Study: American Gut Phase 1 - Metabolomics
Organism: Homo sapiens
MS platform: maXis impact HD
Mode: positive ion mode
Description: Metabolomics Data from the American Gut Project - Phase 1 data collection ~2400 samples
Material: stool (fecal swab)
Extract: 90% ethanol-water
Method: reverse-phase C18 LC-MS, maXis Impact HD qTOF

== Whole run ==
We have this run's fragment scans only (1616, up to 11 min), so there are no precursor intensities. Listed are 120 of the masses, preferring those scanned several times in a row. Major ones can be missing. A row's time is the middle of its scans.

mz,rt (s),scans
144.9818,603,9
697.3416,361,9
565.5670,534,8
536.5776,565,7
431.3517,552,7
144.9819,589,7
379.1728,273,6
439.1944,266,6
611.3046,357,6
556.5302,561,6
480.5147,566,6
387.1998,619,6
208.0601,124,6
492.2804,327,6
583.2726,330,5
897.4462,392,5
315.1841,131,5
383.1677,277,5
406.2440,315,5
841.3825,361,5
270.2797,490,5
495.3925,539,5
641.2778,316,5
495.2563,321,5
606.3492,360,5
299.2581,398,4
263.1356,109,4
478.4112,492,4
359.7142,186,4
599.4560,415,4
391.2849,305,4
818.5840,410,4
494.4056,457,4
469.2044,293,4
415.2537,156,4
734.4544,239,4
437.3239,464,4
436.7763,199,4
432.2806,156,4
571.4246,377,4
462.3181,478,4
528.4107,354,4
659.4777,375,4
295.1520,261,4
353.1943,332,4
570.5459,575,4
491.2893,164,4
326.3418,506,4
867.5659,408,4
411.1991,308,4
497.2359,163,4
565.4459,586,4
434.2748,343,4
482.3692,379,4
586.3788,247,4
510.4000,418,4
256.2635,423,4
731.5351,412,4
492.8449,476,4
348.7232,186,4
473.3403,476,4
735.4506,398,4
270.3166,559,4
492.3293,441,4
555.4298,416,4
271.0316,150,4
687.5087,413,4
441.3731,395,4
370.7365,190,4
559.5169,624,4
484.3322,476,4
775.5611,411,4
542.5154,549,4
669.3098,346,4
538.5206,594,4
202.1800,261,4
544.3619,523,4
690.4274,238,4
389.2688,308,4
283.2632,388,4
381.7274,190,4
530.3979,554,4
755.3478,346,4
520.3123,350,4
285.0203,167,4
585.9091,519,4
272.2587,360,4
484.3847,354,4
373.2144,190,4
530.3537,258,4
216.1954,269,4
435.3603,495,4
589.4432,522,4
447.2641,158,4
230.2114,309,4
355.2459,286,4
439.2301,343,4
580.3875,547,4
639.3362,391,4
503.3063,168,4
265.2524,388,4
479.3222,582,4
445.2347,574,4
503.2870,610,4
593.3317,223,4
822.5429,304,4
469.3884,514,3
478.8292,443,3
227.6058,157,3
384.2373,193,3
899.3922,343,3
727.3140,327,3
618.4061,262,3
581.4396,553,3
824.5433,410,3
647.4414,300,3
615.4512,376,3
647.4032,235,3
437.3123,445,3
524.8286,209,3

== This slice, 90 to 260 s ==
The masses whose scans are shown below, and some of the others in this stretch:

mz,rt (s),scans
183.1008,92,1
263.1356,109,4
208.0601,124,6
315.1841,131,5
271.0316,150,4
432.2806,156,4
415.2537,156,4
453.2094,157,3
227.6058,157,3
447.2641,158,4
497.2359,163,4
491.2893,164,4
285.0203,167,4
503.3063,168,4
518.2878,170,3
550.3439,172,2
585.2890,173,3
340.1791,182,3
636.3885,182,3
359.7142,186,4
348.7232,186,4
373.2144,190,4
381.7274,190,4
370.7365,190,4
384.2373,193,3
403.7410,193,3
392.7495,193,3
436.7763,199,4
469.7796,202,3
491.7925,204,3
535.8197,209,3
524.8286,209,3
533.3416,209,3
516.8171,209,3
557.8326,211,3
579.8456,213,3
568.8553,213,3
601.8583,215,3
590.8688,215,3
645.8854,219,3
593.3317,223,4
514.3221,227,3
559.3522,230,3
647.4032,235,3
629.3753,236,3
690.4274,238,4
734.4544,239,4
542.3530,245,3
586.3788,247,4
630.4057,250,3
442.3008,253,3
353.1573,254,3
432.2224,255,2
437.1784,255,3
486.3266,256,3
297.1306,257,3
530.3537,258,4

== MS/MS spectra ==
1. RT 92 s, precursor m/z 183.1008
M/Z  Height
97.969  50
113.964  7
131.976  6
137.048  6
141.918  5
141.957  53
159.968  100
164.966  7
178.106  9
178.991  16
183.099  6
Likely inorganic or metal-containing ion.

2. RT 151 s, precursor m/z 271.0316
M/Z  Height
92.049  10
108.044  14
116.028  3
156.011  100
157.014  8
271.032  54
Level 2: sulfamethizole | C9H10N4O2S2 | [M+H]+ | Cc1nnc(NS(=O)(=O)c2ccc(N)cc2)s1.
Assigned peaks: 92.049: C6H6N+ (piece *c1ccc(N)cc1); 108.044: C6H6NO+ (C3H5N3OS2 lost); 116.028: C3H6N3S+ (C6H5NO2S lost); 156.011: C6H6NO2S+ (piece *S(=O)(=O)c1ccc(N)cc1); 271.032: C9H11N4O2S2+ precursor

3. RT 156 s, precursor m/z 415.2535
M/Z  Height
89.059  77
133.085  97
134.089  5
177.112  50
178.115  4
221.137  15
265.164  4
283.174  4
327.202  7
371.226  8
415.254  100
Level 2: Nonaethylene glycol | C18H38O10 | [M+H]+ | OCCOCCOCCOCCOCCOCCOCCOCCOCCO.
Assigned peaks: 89.059: C4H9O2+ (piece *CCOCCO); 133.085: C6H13O3+ (piece *CCOCCOCCO); 177.112: C8H17O4+ (piece *CCOCCOCCOCCO); 221.137: C10H21O5+ (piece *CCOCCOCCOCCOCCO); 265.164: C12H25O6+ (piece *CCOCCOCCOCCOCCOCCO); 283.174: C12H27O7+ (piece *OCCOCCOCCOCCOCCOCCO); 327.202: C14H31O8+ (piece *OCCOCCOCCOCCOCCOCCOCCO); 371.226: C16H35O9+ (C2H4O lost); 415.254: C18H39O10+ precursor

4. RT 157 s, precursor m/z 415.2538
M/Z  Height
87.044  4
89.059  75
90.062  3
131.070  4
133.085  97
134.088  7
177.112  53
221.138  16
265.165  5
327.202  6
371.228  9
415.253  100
Putatively Nonaethylene glycol (C18H38O10, [M+H]+): OCCOCCOCCOCCOCCOCCOCCOCCOCCO.
Assigned peaks: 87.044: C4H7O2+; 89.059: C4H9O2+ (piece *CCOCCO); 131.070: C6H11O3+; 133.085: C6H13O3+ (piece *CCOCCOCCO); 177.112: C8H17O4+ (piece *CCOCCOCCOCCO); 221.138: C10H21O5+ (piece *CCOCCOCCOCCOCCO); 265.165: C12H25O6+ (piece *CCOCCOCCOCCOCCOCCO); 327.202: C14H31O8+ (piece *OCCOCCOCCOCCOCCOCCOCCO); 371.228: C16H35O9+ (C2H4O lost); 415.253: C18H39O10+ precursor

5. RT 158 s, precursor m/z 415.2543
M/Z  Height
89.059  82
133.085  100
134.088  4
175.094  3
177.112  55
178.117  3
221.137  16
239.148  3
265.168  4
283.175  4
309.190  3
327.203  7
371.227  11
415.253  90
Putatively Nonaethylene glycol (C18H38O10, [M+H]+): OCCOCCOCCOCCOCCOCCOCCOCCOCCO.
Assigned peaks: 89.059: C4H9O2+ (piece *CCOCCO); 133.085: C6H13O3+ (piece *CCOCCOCCO); 177.112: C8H17O4+ (piece *CCOCCOCCOCCO); 221.137: C10H21O5+ (piece *CCOCCOCCOCCOCCO); 239.148: C10H23O6+ (piece *OCCOCCOCCOCCOCCO); 283.175: C12H27O7+ (piece *OCCOCCOCCOCCOCCOCCO); 309.190: C14H29O7+ (piece *CCOCCOCCOCCOCCOCCOCCO); 371.227: C16H35O9+ (C2H4O lost); 415.253: C18H39O10+ precursor

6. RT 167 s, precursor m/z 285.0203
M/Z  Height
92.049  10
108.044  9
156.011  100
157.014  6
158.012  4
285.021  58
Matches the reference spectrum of Sulfachloropyridazine. Formula C10H9ClN4O2S, ion [M+H]+, structure Nc1ccc(S(=O)(=O)Nc2ccc(Cl)nn2)cc1. The isomer Sulfaclozine (Nc1ccc(S(=O)(=O)Nc2cncc(Cl)n2)cc1) fits about as well.
Assigned peaks: 92.049: C6H6N+ (C4H4ClN3O2S lost); 108.044: C6H6NO+ (C4H4ClN3OS lost); 156.011: C6H6NO2S+ (C4H4ClN3 lost); 285.021: C10H10ClN4O2S+ precursor

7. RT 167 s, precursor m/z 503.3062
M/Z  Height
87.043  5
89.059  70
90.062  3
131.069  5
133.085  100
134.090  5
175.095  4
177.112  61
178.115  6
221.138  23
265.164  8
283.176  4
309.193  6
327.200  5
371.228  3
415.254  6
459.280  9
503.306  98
Level 2: undecaethylene glycol | C22H46O12 | [M+H]+ | OCCOCCOCCOCCOCCOCCOCCOCCOCCOCCOCCO.
Assigned peaks: 89.059: C4H9O2+ (piece *CCOCCO); 133.085: C6H13O3+ (piece *CCOCCOCCO); 175.095: C8H15O4+; 177.112: C8H17O4+ (piece *CCOCCOCCOCCO); 221.138: C10H21O5+ (piece *CCOCCOCCOCCOCCO); 265.164: C12H25O6+ (piece *CCOCCOCCOCCOCCOCCO); 283.176: C12H27O7+ (piece *OCCOCCOCCOCCOCCOCCO); 327.200: C14H31O8+ (piece *OCCOCCOCCOCCOCCOCCOCCO); 503.306: C22H47O12+ precursor

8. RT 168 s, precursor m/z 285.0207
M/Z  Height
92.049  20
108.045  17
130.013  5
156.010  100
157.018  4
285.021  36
Neutral formula C10H9ClN4O2S ([M+H]+); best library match Sulfachloropyridazine, SMILES Nc1ccc(S(=O)(=O)Nc2ccc(Cl)nn2)cc1.
Assigned peaks: 92.049: C6H6N+ (piece *c1ccc(N)cc1); 108.045: C6H6NO+ (C4H4ClN3OS lost); 156.010: C6H6NO2S+ (piece *S(=O)(=O)c1ccc(N)cc1); 285.021: C10H10ClN4O2S+ precursor

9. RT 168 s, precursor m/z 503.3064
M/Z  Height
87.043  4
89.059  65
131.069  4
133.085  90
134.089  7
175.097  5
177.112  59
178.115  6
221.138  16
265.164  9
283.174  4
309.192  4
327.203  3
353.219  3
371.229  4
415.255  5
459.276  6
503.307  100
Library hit: undecaethylene glycol; C22H46O12; [M+H]+; OCCOCCOCCOCCOCCOCCOCCOCCOCCOCCOCCO.
Assigned peaks: 89.059: C4H9O2+ (piece *CCOCCO); 131.069: C6H11O3+; 133.085: C6H13O3+ (piece *CCOCCOCCO); 175.097: C8H15O4+; 177.112: C8H17O4+ (piece *CCOCCOCCOCCO); 221.138: C10H21O5+ (piece *CCOCCOCCOCCOCCO); 265.164: C12H25O6+ (piece *CCOCCOCCOCCOCCOCCO); 283.174: C12H27O7+ (piece *OCCOCCOCCOCCOCCOCCO); 327.203: C14H31O8+ (piece *OCCOCCOCCOCCOCCOCCOCCO); 503.307: C22H47O12+ precursor

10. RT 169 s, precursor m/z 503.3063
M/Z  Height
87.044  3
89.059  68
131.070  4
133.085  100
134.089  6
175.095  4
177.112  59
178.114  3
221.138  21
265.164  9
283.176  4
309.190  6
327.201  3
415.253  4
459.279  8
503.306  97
Level 2: undecaethylene glycol | C22H46O12 | [M+H]+ | OCCOCCOCCOCCOCCOCCOCCOCCOCCOCCOCCO.
Assigned peaks: 87.044: C4H7O2+; 89.059: C4H9O2+ (piece *CCOCCO); 131.070: C6H11O3+; 133.085: C6H13O3+ (piece *CCOCCOCCO); 177.112: C8H17O4+ (piece *CCOCCOCCOCCO); 221.138: C10H21O5+ (piece *CCOCCOCCOCCOCCO); 265.164: C12H25O6+ (piece *CCOCCOCCOCCOCCOCCO); 283.176: C12H27O7+ (piece *OCCOCCOCCOCCOCCOCCO); 327.201: C14H31O8+ (piece *OCCOCCOCCOCCOCCOCCOCCO); 503.306: C22H47O12+ precursor

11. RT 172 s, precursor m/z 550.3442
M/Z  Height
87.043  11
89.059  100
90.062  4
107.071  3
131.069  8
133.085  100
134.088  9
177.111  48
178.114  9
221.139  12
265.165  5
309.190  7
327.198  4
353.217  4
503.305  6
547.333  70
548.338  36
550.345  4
Ion C23H52NO13+, likely [M+NH4]+ of C23H48O13; structure open.
Candidates for C23H48O13 [M+NH4]+, with the chance of each: OCCOCCOCCOCCOCCOCCOCCOCCOCCOCCOCCOCO (in silico) (0.06); OCCOCCOCCOCCOCCOCCOCCOCCOCCOCCOCC(O)CO (in silico) (0.05); not listed (0.89)
Assigned peaks: 87.043: C4H7O2+; 89.059: C4H9O2+; 131.069: C6H11O3+; 133.085: C6H13O3+; 177.111: C8H17O4+; 221.139: C10H21O5+; 265.165: C12H25O6+; 503.305: C22H47O12+ (CH5NO lost); 550.345: C23H52NO13+ precursor

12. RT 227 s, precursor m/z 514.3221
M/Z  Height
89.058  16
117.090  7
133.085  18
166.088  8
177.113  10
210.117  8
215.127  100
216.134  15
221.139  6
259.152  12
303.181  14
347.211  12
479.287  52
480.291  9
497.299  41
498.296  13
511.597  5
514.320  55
Ion C23H48NO11+, likely [M+NH4]+ of C23H44O11; structure open.
Candidates for C23H44O11 [M+NH4]+, with the chance of each: O=C(O)CCCCCCCC(=O)OCCOCCOCCOCCOCCOCCOCCO (in silico) (0.20); not listed (0.80)
Assigned peaks: 117.090: C6H13O2+; 133.085: C6H13O3+; 177.113: C8H17O4+; 215.127: C11H19O4+; 259.152: C13H23O5+; 479.287: C23H43O10+ (H2O + NH3 lost); 514.320: C23H48NO11+ precursor

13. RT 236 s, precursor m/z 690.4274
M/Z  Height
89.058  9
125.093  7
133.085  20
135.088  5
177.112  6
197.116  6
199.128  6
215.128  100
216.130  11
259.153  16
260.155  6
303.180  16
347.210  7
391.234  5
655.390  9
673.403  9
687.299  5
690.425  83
Ion C31H64NO15+, likely [M+NH4]+ of C31H60O15; structure open.
Candidates for C31H60O15 [M+NH4]+, with the chance of each: O=C(O)CCCCCCCC(=O)OCCOCCOCCOCCOCCOCCOCCOCCOCCOCCOCCO (in silico) (0.19); not listed (0.81)
Assigned peaks: 133.085: C6H13O3+; 177.112: C8H17O4+; 197.116: C11H17O3+; 215.128: C11H19O4+; 259.153: C13H23O5+; 303.180: C15H27O6+; 655.390: C31H59O14+ (H2O + NH3 lost); 673.403: C31H61O15+ (NH3 lost); 690.425: C31H64NO15+ precursor

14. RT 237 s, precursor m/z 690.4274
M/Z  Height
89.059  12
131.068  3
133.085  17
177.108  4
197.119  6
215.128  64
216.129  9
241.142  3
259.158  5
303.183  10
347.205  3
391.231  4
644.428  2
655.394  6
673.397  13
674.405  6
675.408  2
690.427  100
Ion C31H64NO15+, likely [M+NH4]+ of C31H60O15; structure open.
Candidates for C31H60O15 [M+NH4]+, with the chance of each: O=C(O)CCCCCCCC(=O)OCCOCCOCCOCCOCCOCCOCCOCCOCCOCCOCCO (in silico) (0.19); not listed (0.81)
Assigned peaks: 89.059: C4H9O2+; 133.085: C6H13O3+; 215.128: C11H19O4+; 241.142: C13H21O4+; 303.183: C18H25NO3+•; 347.205: C17H31O7+; 673.397: C31H61O15+ (NH3 lost); 690.427: C31H64NO15+ precursor

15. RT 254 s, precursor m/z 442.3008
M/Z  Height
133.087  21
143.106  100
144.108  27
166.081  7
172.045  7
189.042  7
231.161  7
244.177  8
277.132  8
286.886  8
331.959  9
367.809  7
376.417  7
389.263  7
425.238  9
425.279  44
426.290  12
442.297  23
Ion formula C20H44NO9+; adduct and structure open. A better scan would help confirm this.

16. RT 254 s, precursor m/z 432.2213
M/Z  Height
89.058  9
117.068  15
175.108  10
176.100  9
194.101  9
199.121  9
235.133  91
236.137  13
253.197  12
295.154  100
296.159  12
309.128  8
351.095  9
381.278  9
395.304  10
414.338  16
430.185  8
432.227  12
Tentative composition C20H34NO9+. A better scan would help confirm this.
Assigned peaks: 235.133: C14H19O3+ (C6H15NO6 lost); 295.154: C16H23O5+ (C4H11NO4 lost)

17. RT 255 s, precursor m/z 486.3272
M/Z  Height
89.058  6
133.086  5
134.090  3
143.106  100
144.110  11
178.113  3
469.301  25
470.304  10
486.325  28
Tentative composition C22H48NO10+. Another ion of the same compound would help confirm this.
Assigned peaks: 133.086: C6H13O3+; 143.106: C8H15O2+; 469.301: C22H45O10+ (NH3 lost); 486.325: C22H48NO10+ precursor

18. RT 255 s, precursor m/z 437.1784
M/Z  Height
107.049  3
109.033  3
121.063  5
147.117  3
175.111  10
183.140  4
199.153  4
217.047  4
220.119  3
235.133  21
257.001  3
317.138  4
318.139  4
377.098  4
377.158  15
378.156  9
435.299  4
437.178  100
Tentative composition C20H30NaO9+. A better scan would help confirm this.

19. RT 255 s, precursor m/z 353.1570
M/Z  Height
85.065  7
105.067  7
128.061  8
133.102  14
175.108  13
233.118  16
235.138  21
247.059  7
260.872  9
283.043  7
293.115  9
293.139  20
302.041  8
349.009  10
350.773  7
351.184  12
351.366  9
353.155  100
Tentative composition C16H26NaO7+.

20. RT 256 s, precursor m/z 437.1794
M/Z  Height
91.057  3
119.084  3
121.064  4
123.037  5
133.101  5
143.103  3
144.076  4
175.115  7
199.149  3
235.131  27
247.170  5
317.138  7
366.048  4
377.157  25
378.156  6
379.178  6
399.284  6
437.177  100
Tentative composition C20H30NaO9+. A better scan would help confirm this.
Assigned peaks: 121.064: C8H9O+; 133.101: C10H13+; 317.138: C18H21O5+; 377.157: C18H26NaO7+ (C2H4O2 lost); 437.177: C20H30NaO9+ precursor

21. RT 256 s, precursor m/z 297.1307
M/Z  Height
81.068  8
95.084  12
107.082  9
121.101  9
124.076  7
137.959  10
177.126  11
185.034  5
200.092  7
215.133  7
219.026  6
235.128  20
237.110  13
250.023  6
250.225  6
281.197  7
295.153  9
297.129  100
Ion formula C13H22NaO6+; adduct and structure open. A better scan would help confirm this.

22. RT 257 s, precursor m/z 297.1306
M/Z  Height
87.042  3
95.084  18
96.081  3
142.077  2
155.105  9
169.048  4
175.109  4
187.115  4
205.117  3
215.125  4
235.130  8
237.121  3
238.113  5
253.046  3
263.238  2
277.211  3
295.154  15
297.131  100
Ion formula C13H22NaO6+; adduct and structure open. A better scan would help confirm this.

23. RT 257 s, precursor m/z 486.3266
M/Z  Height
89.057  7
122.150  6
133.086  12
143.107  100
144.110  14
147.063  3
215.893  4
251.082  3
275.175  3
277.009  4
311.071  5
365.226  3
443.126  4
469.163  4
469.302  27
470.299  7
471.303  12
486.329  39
Tentative composition C22H48NO10+. Another ion of the same compound would help confirm this.
Assigned peaks: 133.086: C6H13O3+; 143.107: C8H15O2+; 469.302: C22H45O10+ (NH3 lost); 486.329: C22H48NO10+ precursor

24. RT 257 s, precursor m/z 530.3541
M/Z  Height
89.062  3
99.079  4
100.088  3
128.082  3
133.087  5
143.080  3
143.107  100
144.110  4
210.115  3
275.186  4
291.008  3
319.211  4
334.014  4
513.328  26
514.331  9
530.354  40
[M+NH4]+ of C24H48O11; best candidate, uncertain: CCCCCC(=O)OCCOCCOCCOCCOCCOCCOCCOCCOCCO.
Candidates for C24H48O11 [M+NH4]+, with the chance of each: CCCCCC(=O)OCCOCCOCCOCCOCCOCCOCCOCCOCCO (0.68); not listed (0.32)
Assigned peaks: 143.107: C8H15O2+; 275.186: C14H27O5+; 513.328: C24H49O11+ (NH3 lost); 530.354: C24H52NO11+ precursor

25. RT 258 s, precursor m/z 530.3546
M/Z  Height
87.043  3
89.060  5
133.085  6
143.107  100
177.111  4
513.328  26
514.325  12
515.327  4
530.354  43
Ion C24H52NO11+, likely [M+NH4]+ of C24H48O11; structure open.
Candidates for C24H48O11 [M+NH4]+, with the chance of each: CCCCCC(=O)OCCOCCOCCOCCOCCOCCOCCOCCOCCO (0.43); CCC(C)CC(=O)OCCOCCOCCOCCOCCOCCOCCOCCOCCO (in silico) (0.06); not listed (0.51)
Assigned peaks: 89.060: C4H9O2+; 133.085: C6H13O3+; 143.107: C8H15O2+; 513.328: C24H49O11+ (NH3 lost); 530.354: C24H52NO11+ precursor

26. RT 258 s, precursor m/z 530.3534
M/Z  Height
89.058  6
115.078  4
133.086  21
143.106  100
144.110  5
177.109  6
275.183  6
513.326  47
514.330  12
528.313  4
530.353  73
Ion C24H52NO11+, likely [M+NH4]+ of C24H48O11; structure open. A better scan would help confirm this.
Candidates for C24H48O11 [M+NH4]+, with the chance of each: CCCCCC(=O)OCCOCCOCCOCCOCCOCCOCCOCCOCCO (0.39); CCC(C)CC(=O)OCCOCCOCCOCCOCCOCCOCCOCCOCCO (in silico) (0.06); not listed (0.55)
Assigned peaks: 133.086: C6H13O3+; 143.106: C8H15O2+; 513.326: C24H49O11+ (NH3 lost); 530.353: C24H52NO11+ precursor

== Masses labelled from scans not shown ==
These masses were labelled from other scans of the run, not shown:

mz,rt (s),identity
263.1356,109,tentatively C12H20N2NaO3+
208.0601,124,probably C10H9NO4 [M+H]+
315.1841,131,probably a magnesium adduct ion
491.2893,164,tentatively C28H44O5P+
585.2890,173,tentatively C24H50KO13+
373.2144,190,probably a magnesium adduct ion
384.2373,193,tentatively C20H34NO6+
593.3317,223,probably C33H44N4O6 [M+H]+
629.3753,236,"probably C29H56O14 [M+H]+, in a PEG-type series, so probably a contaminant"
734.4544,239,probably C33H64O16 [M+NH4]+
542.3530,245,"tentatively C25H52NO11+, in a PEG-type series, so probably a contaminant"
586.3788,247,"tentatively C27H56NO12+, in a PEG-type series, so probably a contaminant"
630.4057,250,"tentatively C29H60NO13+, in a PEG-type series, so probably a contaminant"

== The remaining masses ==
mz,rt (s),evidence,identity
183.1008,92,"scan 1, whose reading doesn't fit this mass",unknown
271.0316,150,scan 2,"putatively sulfamethizole, C9H10N4O2S2 [M+H]+, often an added standard"
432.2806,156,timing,"probably [M+NH4]+ of the molecule that gives 415.2537 (putatively Nonaethylene glycol), usually a lab contaminant"
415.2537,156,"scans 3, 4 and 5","putatively Nonaethylene glycol, C18H38O10 [M+H]+, usually a lab contaminant"
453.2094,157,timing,"probably [M+K]+ of the molecule that gives 415.2537 (putatively Nonaethylene glycol), usually a lab contaminant"
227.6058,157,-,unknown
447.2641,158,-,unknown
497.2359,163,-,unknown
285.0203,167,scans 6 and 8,"putatively Sulfachloropyridazine or an isomer, C10H9ClN4O2S [M+H]+, often an added standard"
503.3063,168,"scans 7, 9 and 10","putatively undecaethylene glycol, C22H46O12 [M+H]+, usually a lab contaminant"
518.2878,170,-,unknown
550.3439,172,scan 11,probably C23H48O13 [M+NH4]+
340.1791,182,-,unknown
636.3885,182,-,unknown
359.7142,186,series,"likely an ethoxylated polymer, one of a series with steps of C2H4O"
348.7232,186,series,"likely an ethoxylated polymer, one of a series with steps of C2H4O"
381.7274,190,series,"likely an ethoxylated polymer, one of a series with steps of C2H4O"
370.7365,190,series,"likely an ethoxylated polymer, one of a series with steps of C2H4O"
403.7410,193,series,"likely an ethoxylated polymer, one of a series with steps of C2H4O"
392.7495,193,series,"likely an ethoxylated polymer, one of a series with steps of C2H4O"
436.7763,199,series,"likely an ethoxylated polymer, one of a series with steps of C2H4O"
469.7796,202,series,"likely an ethoxylated polymer, one of a series with steps of C2H4O"
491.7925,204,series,"likely an ethoxylated polymer, one of a series with steps of C2H4O"
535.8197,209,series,"likely an ethoxylated polymer, one of a series with steps of C2H4O"
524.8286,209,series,"likely an ethoxylated polymer, one of a series with steps of C2H4O"
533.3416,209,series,"likely an ethoxylated polymer, one of a series with steps of C2H4O"
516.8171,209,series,"likely an ethoxylated polymer, one of a series with steps of C2H4O"
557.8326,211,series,"likely an ethoxylated polymer, one of a series with steps of C2H4O"
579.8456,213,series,"likely an ethoxylated polymer, one of a series with steps of C2H4O"
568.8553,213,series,"likely an ethoxylated polymer, one of a series with steps of C2H4O"
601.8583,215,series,"likely an ethoxylated polymer, one of a series with steps of C2H4O"
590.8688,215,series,"likely an ethoxylated polymer, one of a series with steps of C2H4O"
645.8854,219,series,"likely an ethoxylated polymer, one of a series with steps of C2H4O"
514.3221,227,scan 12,probably C23H44O11 [M+NH4]+
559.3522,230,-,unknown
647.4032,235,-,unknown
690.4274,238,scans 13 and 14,probably C31H60O15 [M+NH4]+
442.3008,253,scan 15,"probably C20H44NO9+, in a PEG-type series, so probably a contaminant"
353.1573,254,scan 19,tentatively C16H26NaO7+
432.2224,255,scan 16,tentatively C20H34NO9+
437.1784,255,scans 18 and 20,tentatively C20H30NaO9+
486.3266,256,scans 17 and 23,"tentatively C22H48NO10+, in a PEG-type series, so probably a contaminant"
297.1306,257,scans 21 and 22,probably C13H22NaO6+
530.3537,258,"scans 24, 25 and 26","tentatively CCCCCC(=O)OCCOCCOCCOCCOCCOCCOCCOCCOCCO, C24H48O11 [M+NH4]+, usually a lab contaminant"

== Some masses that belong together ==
- At 156 s, 3 masses probably come from one molecule, putatively Nonaethylene glycol (C18H38O10), usually a lab contaminant: 415.2537 [M+H]+, 432.2806 [M+NH4]+ and 453.2094 [M+K]+.